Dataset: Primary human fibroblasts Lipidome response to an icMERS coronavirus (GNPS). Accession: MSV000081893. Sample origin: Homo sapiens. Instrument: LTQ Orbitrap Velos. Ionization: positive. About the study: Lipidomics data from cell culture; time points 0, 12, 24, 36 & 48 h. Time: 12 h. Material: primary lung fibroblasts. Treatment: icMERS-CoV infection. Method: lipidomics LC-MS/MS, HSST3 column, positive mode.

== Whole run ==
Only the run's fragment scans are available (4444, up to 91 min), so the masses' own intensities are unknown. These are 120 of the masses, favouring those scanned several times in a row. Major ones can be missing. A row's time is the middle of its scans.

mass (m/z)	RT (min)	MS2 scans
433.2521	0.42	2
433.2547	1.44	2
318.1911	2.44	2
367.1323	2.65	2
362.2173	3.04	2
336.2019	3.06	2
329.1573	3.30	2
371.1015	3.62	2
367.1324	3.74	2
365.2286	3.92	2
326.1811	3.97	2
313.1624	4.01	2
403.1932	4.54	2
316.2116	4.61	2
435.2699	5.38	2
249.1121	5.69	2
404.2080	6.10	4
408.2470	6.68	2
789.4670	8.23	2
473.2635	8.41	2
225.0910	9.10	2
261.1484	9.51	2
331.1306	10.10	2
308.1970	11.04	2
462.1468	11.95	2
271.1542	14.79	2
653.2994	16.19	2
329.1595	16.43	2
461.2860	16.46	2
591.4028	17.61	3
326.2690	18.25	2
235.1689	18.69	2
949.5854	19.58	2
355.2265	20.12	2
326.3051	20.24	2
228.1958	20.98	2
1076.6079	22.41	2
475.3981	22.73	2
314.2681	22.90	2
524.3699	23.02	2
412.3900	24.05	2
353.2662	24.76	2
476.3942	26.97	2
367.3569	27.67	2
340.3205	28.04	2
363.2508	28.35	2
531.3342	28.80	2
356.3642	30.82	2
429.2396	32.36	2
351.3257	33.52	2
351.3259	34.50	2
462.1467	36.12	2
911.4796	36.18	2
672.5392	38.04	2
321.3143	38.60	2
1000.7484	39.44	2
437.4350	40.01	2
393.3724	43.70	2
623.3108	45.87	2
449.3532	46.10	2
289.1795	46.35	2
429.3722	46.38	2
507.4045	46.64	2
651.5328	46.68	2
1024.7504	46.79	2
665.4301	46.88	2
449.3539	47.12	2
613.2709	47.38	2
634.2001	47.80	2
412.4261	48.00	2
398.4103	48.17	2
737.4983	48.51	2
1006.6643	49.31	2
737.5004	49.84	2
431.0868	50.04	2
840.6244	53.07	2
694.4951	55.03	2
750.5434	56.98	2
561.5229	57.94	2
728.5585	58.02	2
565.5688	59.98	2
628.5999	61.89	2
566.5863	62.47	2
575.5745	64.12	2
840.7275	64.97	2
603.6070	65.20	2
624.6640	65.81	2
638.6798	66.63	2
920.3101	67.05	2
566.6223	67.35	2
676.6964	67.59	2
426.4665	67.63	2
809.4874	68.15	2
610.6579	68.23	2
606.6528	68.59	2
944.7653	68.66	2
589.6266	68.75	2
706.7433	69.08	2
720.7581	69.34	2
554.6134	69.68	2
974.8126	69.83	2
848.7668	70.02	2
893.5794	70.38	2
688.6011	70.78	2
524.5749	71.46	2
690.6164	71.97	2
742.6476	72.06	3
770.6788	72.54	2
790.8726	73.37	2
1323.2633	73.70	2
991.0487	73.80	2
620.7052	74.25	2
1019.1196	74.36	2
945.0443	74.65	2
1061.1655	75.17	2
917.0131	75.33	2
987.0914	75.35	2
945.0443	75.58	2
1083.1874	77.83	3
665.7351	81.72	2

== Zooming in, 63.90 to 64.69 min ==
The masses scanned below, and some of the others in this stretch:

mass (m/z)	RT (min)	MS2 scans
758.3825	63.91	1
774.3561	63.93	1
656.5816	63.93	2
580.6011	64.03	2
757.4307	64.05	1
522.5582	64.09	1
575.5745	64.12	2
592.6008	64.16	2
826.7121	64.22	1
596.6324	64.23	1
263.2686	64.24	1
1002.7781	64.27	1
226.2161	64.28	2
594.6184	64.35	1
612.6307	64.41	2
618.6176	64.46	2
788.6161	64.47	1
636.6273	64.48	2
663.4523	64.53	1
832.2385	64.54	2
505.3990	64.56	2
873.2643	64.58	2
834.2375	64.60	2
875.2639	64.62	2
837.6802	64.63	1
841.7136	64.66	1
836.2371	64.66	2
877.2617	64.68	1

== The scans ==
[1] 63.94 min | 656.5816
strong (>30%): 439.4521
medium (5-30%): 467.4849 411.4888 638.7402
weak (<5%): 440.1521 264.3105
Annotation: Best ion formula, uncertain: C39H78NO6+.

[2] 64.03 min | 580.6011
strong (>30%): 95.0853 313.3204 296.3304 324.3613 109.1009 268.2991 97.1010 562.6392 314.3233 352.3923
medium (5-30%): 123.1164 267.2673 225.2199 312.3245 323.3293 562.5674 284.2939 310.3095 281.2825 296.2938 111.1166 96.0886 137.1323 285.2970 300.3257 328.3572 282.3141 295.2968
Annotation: Fragment formulas: 324.3613 C22H46N+, 296.3304 C20H42N+, 95.0853 C7H11+. Likely formula C38H77NO2 ([M+H]+, ion C38H78NO2+).

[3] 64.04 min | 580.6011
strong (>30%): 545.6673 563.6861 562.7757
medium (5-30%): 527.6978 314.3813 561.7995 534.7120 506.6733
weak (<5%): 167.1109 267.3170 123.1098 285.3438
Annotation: Best ion formula, uncertain: C38H78NO2+. This scan alone may not settle the call. Much of the strong signal is not assigned to this ion.

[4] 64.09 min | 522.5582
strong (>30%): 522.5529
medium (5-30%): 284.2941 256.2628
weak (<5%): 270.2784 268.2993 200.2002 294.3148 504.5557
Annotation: Tentative formulas, best first: C35H72NO+ 0.65. The first would be C35H71NO as [M+H]+. If C35H72NO+: fragment formulas: 284.2941 C18H38NO+, 256.2628 C16H34NO+. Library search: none.

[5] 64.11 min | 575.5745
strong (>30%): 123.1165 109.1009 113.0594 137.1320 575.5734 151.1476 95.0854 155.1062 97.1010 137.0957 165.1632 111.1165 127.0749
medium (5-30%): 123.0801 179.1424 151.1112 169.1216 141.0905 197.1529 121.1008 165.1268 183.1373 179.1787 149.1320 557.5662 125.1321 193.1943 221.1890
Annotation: Peaks explained: 123.1165 C9H15+, 113.0594 C6H9O2+, 109.1009 C8H13+. Best ion formula, uncertain: C39H75O2+.

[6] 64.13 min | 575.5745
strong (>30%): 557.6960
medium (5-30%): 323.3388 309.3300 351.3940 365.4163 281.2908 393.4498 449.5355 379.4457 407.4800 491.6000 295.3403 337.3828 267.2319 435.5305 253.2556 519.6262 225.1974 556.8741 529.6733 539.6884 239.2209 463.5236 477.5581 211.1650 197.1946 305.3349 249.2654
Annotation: Best ion formula, uncertain: C39H75O2+. This ion alone may not settle the call. Much of the strong signal is not assigned to this ion.

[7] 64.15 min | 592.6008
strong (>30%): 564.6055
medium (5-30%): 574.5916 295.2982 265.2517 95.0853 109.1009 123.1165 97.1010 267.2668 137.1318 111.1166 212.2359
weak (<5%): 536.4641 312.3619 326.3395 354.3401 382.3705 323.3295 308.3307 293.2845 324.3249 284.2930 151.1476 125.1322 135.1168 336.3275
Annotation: Fragment formulas: 574.5916 C39H76NO+, 564.6055 C38H78NO+, 295.2982 C20H39O+. The ion is C39H78NO2+.

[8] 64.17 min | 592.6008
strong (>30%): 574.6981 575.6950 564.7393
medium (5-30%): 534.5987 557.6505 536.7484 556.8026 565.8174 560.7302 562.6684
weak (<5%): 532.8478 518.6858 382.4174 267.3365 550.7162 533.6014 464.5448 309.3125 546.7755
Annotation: The ion is C39H78NO2+. This scan alone may not settle the call.

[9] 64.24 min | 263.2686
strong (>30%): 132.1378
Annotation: Best ion formula, uncertain: C14H35N2O2+.

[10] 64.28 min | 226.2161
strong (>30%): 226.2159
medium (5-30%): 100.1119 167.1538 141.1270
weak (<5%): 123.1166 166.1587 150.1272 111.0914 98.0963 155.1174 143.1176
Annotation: Best ion formula, uncertain: C14H28NO+. This scan alone may not settle the call.

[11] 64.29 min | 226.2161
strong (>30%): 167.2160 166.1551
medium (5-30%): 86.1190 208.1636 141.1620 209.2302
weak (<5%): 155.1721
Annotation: Best ion formula, uncertain: C14H28NO+. This scan alone may not settle the call. Much of the strong signal is not assigned to this ion.

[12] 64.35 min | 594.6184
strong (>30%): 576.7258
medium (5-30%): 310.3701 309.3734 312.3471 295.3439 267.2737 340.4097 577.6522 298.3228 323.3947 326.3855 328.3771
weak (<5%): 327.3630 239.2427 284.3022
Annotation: The ion is C39H80NO2+. This scan alone may not settle the call. Much of the strong signal is not assigned to this ion.

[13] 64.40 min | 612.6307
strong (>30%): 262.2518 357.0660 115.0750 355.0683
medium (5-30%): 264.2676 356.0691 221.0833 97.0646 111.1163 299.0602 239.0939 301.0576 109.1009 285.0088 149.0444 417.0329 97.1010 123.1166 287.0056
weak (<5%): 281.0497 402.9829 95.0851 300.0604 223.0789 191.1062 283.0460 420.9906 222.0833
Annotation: Small ions: 123.1166 C9H15+, 111.1163 C8H15+, 109.1009 C8H13+, 97.1010 C7H13+. Formula: undetermined. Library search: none.

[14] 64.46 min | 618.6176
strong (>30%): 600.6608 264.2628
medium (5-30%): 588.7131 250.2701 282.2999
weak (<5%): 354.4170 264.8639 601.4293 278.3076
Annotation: The ion is C41H80NO2+. This scan alone may not settle the call. Much of the strong signal is not assigned to this ion.

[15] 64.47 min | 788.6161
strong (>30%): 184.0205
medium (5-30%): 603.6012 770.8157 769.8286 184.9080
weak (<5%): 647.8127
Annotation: Best ion formula, uncertain: C44H87NO8P+.

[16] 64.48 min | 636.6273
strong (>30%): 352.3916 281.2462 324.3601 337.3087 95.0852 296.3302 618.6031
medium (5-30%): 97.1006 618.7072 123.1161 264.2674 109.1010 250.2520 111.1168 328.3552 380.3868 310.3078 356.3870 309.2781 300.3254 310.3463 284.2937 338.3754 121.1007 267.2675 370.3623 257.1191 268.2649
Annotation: Fragments: 352.3916 C24H50N+, 281.2462 C18H33O2+. Probably Cer 41:1;O2, C41H81NO3, as [M+H]+.

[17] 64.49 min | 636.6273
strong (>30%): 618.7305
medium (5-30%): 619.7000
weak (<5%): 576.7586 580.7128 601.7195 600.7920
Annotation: Best ion formula, uncertain: C41H82NO3+. This scan alone may not settle the call.

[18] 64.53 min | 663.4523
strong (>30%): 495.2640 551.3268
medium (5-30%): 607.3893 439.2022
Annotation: Mass differences fit C4H8 to 607.3893. Fragment formulas: 551.3268 C34H48O4P+, 495.2640 C30H40O4P+. Likely Tris(2,4-di-tert-butylphenyl)phosphate, CC(C)(C)c1ccc(OP(=O)(Oc2ccc(C(C)(C)C)cc2C(C)(C)C)Oc2ccc(C(C)(C)C)cc2C(C)(C)C)c(C(C)(C)C)c1 or a close isomer (C42H63O4P, [M+H]+). Class: Organic phosphoric acids and derivatives.
Ranked candidates for C42H63O4P [M+H]+:
Tris(2,4-di-tert-butylphenyl)phosphate, CC(C)(C)c1ccc(OP(=O)(Oc2ccc(C(C)(C)C)cc2C(C)(C)C)Oc2ccc(C(C)(C)C)cc2C(C)(C)C)c(C(C)(C)C)c1 0.40
tris(3,5-ditert-butylphenyl) phosphate, CC(C)(C)c1cc(OP(=O)(Oc2cc(C(C)(C)C)cc(C(C)(C)C)c2)Oc2cc(C(C)(C)C)cc(C(C)(C)C)c2)cc(C(C)(C)C)c1 0.04
none of these 0.56

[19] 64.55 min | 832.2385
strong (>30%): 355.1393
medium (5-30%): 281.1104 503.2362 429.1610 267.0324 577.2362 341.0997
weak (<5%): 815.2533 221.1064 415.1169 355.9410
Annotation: Reads as siloxane background ion. This scan alone may not settle the call.

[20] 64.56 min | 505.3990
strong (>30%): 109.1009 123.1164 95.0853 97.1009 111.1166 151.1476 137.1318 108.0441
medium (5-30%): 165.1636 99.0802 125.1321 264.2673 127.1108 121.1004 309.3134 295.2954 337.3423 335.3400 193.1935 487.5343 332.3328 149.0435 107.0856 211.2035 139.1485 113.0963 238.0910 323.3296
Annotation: Tentative formulas, best first: C30H53N2O4+ 0.64. The first would be C30H52N2O4 as [M+H]+. If C30H53N2O4+: fragment formulas: 151.1476 C11H19+, 123.1164 C9H15+, 111.1166 C8H15+, 109.1009 C8H13+, 97.1009 C7H13+, 95.0853 C7H11+. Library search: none.

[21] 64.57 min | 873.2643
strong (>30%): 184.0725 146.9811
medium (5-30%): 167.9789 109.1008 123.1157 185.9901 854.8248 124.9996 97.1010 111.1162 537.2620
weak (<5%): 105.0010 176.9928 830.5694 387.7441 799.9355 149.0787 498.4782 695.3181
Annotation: Small ions: 111.1162 C8H15+, 109.1008 C8H13+, 97.1010 C7H13+. Formula: undetermined. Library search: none.

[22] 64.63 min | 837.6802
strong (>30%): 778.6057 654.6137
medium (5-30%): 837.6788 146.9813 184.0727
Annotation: Mass differences fit C3H9N to 778.6057. Assigned product ions: 778.6057 C44H86NNaO6P+, 146.9813 C2H5NaO4P+. Probably SM 42:1;O2, C47H95N2O6P, as [M+Na]+.

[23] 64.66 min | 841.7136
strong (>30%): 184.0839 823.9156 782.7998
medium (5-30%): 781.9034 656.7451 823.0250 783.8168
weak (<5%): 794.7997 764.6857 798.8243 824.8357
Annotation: Best ion formula, uncertain: C49H98N2O6P+. This scan alone may not settle the call.

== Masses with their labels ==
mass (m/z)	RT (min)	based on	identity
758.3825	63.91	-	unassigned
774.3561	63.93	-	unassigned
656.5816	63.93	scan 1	tentatively C39H78NO6+
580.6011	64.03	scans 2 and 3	probably C38H77NO2 [M+H]+
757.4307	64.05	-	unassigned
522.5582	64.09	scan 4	unassigned
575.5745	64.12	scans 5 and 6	tentatively C39H75O2+
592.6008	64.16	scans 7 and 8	C39H78NO2+
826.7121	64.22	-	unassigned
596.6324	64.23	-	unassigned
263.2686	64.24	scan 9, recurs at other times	tentatively C14H35N2O2+ (perhaps background, or a peak's tail)
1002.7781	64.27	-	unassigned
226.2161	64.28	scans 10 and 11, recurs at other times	tentatively C14H28NO+ (perhaps background, or a peak's tail)
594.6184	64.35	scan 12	probably C39H80NO2+ (the spectrum may be mixed)
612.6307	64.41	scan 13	unassigned
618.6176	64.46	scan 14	probably C41H80NO2+ (the spectrum may be mixed)
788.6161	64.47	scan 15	tentatively C44H87NO8P+
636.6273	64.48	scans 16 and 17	likely Cer 41:1;O2, C41H81NO3 [M+H]+
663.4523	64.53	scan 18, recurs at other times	likely Tris(2,4-di-tert-butylphenyl)phosphate or an isomer, C42H63O4P [M+H]+, usually a lab contaminant (perhaps background, or a peak's tail)
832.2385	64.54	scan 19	probably a siloxane background ion
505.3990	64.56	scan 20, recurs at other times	unassigned (perhaps background, or a peak's tail)
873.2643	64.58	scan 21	unassigned
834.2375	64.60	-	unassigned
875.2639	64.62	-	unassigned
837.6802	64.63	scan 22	likely SM 42:1;O2, C47H95N2O6P [M+Na]+
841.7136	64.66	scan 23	tentatively C49H98N2O6P+
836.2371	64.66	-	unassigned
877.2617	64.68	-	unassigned